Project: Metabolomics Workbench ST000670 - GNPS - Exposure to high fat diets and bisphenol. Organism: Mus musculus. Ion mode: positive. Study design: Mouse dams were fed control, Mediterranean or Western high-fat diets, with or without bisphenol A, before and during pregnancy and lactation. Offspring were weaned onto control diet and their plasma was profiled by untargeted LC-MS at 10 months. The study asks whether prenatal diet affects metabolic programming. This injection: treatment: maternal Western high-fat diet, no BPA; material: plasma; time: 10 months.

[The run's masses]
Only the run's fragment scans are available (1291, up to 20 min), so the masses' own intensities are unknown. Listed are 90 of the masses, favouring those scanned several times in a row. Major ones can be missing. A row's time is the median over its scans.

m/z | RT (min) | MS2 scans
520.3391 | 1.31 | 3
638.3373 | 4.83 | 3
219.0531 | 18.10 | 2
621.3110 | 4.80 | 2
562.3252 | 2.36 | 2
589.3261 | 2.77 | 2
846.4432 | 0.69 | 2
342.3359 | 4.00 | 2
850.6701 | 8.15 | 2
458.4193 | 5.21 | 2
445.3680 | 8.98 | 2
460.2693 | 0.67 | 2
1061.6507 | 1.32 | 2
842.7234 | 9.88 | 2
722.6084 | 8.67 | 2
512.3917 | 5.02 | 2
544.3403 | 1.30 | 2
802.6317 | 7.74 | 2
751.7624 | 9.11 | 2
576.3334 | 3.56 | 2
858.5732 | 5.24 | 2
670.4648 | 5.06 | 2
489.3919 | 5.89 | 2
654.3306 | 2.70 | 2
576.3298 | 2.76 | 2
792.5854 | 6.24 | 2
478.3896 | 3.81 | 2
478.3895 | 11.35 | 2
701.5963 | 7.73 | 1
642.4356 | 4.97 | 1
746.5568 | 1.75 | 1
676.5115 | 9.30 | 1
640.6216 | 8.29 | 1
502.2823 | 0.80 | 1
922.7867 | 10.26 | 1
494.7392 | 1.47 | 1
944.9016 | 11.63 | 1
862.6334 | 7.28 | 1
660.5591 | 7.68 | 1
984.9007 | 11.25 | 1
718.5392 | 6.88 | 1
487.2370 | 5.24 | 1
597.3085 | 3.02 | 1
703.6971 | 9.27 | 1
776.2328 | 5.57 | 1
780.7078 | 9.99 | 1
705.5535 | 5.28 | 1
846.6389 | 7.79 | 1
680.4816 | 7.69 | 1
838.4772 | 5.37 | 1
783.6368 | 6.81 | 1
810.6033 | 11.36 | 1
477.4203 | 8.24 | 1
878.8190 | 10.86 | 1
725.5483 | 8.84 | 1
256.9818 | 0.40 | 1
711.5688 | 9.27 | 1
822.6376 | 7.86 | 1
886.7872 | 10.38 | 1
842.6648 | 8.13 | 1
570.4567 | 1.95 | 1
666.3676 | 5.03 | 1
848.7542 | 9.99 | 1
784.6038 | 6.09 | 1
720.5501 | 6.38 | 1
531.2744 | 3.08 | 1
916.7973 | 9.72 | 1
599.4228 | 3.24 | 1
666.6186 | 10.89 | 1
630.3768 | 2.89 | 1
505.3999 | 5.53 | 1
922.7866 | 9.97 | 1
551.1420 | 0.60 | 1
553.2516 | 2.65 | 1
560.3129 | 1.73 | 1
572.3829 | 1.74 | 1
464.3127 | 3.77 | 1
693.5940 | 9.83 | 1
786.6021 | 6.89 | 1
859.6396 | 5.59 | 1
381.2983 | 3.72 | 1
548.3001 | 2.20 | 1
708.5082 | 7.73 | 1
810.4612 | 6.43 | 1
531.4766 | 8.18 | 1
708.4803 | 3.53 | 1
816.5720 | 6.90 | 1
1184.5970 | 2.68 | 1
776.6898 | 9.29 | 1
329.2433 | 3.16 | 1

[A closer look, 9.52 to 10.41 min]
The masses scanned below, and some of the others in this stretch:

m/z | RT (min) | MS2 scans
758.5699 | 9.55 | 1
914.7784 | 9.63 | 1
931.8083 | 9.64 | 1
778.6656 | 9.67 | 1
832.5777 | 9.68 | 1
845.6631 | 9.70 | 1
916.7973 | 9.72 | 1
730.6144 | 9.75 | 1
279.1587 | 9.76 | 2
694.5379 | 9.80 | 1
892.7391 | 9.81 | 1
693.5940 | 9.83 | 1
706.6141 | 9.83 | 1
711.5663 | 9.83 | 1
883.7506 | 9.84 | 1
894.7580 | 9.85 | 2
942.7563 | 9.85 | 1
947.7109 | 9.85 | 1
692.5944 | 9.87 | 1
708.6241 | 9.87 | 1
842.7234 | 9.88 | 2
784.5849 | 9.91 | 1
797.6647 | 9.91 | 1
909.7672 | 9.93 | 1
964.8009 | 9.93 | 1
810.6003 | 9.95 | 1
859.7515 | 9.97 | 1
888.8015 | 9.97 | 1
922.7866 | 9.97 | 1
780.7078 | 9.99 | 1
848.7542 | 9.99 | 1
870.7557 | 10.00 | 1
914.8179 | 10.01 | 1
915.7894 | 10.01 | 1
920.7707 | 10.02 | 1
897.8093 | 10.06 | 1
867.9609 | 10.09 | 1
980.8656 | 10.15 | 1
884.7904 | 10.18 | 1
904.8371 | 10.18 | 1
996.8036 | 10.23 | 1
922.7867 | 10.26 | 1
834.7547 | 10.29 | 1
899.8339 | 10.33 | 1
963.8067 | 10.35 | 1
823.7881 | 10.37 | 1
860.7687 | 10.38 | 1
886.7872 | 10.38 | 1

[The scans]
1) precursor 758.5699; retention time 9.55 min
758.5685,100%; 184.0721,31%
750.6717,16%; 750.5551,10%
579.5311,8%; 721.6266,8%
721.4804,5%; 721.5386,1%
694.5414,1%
Fragments are those of a phosphatidylcholine. Mass fits PC 34:2, C42H80NO8P, as [M+H]+.
Fragment ions: 694.5414 C37H77NO8P+; 758.5685 C42H81NO8P+ (precursor)

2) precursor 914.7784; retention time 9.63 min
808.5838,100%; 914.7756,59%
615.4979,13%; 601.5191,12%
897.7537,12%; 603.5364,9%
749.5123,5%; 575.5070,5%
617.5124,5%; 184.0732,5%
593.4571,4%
Tentative composition C57H104NO7+. A better scan would help confirm this.

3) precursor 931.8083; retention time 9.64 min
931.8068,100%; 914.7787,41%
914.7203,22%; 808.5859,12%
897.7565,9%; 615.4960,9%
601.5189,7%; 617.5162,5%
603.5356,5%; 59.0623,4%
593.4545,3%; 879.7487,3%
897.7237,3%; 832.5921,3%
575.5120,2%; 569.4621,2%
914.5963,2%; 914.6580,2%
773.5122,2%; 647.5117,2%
Tentative composition C57H107N2O7+. This ion alone may not settle the call.
Fragment ions: 593.4545 C34H61N2O6+; 601.5189 C39H69O4+; 603.5356 C39H71O4+; 617.5162 C39H69O5+; 914.7787 C57H104NO7+; 931.8068 C57H107N2O7+ (precursor)

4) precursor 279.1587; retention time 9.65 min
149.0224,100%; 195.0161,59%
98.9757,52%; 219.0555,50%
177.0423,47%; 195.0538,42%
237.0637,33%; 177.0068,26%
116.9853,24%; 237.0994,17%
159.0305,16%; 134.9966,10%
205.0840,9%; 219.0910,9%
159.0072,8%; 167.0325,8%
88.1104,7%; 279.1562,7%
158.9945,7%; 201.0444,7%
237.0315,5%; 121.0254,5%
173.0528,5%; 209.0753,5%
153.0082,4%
Ion formula C16H23O4+; adduct and structure open. Some main peaks are unassigned, so the spectrum may be mixed.

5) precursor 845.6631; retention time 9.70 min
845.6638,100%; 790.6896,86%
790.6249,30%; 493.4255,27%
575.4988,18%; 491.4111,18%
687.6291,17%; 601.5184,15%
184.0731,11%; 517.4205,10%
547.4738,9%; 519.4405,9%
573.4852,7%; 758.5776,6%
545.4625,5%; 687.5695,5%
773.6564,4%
Tentative composition C53H90NaO6+.
Fragment ions: 491.4111 C31H55O4+; 517.4205 C31H58NaO4+; 547.4738 C35H63O4+; 575.4988 C35H68NaO4+; 845.6638 C53H90NaO6+ (precursor)

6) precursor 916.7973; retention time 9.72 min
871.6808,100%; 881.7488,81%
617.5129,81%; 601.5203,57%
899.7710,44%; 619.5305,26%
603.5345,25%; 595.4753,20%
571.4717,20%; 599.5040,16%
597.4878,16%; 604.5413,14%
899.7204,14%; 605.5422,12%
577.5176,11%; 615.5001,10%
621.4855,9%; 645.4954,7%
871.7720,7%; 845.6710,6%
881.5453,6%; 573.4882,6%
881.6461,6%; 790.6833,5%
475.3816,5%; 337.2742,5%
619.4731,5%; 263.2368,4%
Ion formula C57H106NO7+; adduct and structure open.
Fragment ions: 263.2368 C18H31O+; 337.2742 C21H37O3+; 571.4717 C37H63O4+; 573.4882 C37H65O4+; 577.5176 C37H69O4+; 599.5040 C39H67O4+; 601.5203 C39H69O4+; 603.5345 C39H71O4+; 604.5413 C39H72O4+•; 615.5001 C39H67O5+; 617.5129 C39H69O5+; 619.5305 C39H71O5+; 871.7720 C56H103O6+; 899.7710 C57H103O7+

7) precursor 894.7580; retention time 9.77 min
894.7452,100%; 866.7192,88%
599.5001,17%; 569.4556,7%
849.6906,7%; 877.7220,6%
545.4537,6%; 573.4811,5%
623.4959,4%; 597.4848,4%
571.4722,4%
Tentative composition C57H100NO6+.
Fragment ions: 545.4537 C35H61O4+; 569.4556 C37H61O4+; 571.4722 C37H63O4+; 597.4848 C39H65O4+; 866.7192 C55H96NO6+; 894.7452 C57H100NO6+ (precursor)

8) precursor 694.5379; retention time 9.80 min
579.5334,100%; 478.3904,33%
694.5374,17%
Ion formula C37H77NO8P+; adduct and structure open. A better scan would help confirm this.

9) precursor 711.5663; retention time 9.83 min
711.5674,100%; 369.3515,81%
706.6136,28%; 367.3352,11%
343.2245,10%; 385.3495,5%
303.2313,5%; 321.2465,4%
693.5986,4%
Likely the lipid CE 20:4;O (C47H76O3, [M+Na]+).
Fragment ions: 343.2245 C20H32NaO3+; 369.3515 C27H45+; 711.5674 C47H76NaO3+ (precursor)

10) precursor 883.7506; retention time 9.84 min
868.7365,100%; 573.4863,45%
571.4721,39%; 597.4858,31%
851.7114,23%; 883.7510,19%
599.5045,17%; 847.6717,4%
Ion formula C55H99N2O6+; adduct and structure open. This ion alone may not settle the call.
Fragment ions: 571.4721 C37H63O4+; 599.5045 C39H67O4+; 883.7510 C55H99N2O6+ (precursor)

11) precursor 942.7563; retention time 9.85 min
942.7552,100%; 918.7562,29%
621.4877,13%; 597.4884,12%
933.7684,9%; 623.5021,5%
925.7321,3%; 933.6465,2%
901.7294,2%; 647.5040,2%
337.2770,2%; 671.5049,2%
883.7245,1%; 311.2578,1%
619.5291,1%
Ion formula C61H100NO6+; adduct and structure open.

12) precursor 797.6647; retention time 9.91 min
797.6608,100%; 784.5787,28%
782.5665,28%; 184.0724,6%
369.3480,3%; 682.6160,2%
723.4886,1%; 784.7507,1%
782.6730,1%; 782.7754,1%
Ion formula C49H90NaO6+; adduct and structure open. This ion alone may not settle the call.

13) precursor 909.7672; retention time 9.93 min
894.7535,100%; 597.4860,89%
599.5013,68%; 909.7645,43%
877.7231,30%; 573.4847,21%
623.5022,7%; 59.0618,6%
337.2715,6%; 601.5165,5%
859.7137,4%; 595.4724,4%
Tentative composition C57H101N2O6+. This ion alone may not settle the call.
Fragment ions: 337.2715 C16H37N2O5+; 595.4724 C39H63O4+; 909.7645 C57H101N2O6+ (precursor)

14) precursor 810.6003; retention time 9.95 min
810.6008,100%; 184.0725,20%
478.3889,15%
Level 3: PC 38:4 | C46H84NO8P | [M+H]+.
Fragment ions: 184.0725 C5H15NO4P+; 478.3889 C29H52NO4+; 810.6008 C46H85NO8P+ (precursor)

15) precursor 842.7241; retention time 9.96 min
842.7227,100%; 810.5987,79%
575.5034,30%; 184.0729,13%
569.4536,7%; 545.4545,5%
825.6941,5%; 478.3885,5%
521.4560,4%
triacylglycerol; TG 50:5; C53H92O6; [M+NH4]+.
Fragment ions: 478.3885 C29H52NO4+; 521.4560 C33H61O4+; 545.4545 C35H61O4+; 569.4536 C37H61O4+; 575.5034 C37H67O4+; 825.6941 C53H93O6+; 842.7227 C53H96NO6+ (precursor)

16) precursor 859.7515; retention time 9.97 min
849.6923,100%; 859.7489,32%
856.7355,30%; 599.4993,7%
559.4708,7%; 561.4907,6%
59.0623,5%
Tentative composition C53H99N2O6+. This ion alone may not settle the call. Some main peaks are unassigned, so the spectrum may be mixed.

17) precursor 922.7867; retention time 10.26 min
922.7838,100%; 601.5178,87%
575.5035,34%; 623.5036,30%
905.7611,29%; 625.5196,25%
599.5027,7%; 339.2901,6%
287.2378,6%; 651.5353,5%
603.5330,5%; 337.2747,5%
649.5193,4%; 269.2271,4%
triacylglycerol; TG 56:7; C59H100O6; [M+NH4]+.
Fragment ions: 269.2271 C20H29+; 287.2378 C20H31O+; 337.2747 C21H37O3+; 339.2901 C21H39O3+; 575.5035 C37H67O4+; 599.5027 C39H67O4+; 601.5178 C39H69O4+; 603.5330 C39H71O4+; 623.5036 C41H67O4+; 625.5196 C41H69O4+; 649.5193 C43H69O4+; 651.5353 C43H71O4+; 905.7611 C59H101O6+; 922.7838 C59H104NO6+ (precursor)

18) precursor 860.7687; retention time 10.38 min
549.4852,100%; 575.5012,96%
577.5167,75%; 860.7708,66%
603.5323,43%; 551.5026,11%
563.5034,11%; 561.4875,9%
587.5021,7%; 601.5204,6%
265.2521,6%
Level 3: TG 51:3 | C54H98O6 | [M+NH4]+.
Fragment ions: 265.2521 C18H33O+; 549.4852 C35H65O4+; 551.5026 C35H67O4+; 561.4875 C36H65O4+; 563.5034 C36H67O4+; 575.5012 C37H67O4+; 577.5167 C37H69O4+; 587.5021 C38H67O4+; 601.5204 C39H69O4+; 603.5323 C39H71O4+; 860.7708 C54H102NO6+ (precursor)

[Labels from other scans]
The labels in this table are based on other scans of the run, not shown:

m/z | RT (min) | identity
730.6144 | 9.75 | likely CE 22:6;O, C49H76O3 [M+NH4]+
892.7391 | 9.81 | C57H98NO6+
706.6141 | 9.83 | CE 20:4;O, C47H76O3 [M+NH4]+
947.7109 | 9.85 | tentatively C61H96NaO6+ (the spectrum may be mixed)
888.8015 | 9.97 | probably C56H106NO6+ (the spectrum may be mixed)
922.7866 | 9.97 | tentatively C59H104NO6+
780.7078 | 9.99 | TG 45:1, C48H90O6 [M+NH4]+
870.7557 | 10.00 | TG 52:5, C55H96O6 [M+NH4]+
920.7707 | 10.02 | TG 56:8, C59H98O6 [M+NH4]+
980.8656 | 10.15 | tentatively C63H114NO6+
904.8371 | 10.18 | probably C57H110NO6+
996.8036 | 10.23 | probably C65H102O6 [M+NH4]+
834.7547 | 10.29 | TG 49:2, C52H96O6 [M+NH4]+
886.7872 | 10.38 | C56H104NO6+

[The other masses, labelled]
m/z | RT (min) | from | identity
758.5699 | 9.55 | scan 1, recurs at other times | PC 34:2, C42H80NO8P [M+H]+ (perhaps background, or a peak's tail)
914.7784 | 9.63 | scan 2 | tentatively C57H104NO7+
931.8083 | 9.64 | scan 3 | tentatively C57H107N2O7+
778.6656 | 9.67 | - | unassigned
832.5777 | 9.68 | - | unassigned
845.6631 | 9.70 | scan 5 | tentatively C53H90NaO6+
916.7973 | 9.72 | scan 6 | C57H106NO7+
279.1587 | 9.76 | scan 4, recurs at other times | probably C16H23O4+ (the spectrum may be mixed) (perhaps background, or a peak's tail)
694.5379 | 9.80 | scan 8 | probably C37H77NO8P+
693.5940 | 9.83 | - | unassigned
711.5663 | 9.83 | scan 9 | likely CE 20:4;O, C47H76O3 [M+Na]+
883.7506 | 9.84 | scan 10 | probably C55H99N2O6+
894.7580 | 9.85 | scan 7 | tentatively C57H100NO6+
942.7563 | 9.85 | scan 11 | probably C61H100NO6+
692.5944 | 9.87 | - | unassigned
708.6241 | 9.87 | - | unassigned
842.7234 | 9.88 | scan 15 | TG 50:5, C53H92O6 [M+NH4]+
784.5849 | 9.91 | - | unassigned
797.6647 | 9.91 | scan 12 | probably C49H90NaO6+
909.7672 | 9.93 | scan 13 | tentatively C57H101N2O6+
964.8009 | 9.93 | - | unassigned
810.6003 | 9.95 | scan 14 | PC 38:4, C46H84NO8P [M+H]+
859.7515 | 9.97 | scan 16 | tentatively C53H99N2O6+ (the spectrum may be mixed)
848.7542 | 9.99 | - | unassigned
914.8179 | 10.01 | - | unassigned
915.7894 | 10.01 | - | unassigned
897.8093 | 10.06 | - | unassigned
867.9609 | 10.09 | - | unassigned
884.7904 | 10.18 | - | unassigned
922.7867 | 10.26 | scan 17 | TG 56:7, C59H100O6 [M+NH4]+
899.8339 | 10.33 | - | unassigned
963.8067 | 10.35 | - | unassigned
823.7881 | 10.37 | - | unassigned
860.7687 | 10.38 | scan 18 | TG 51:3, C54H98O6 [M+NH4]+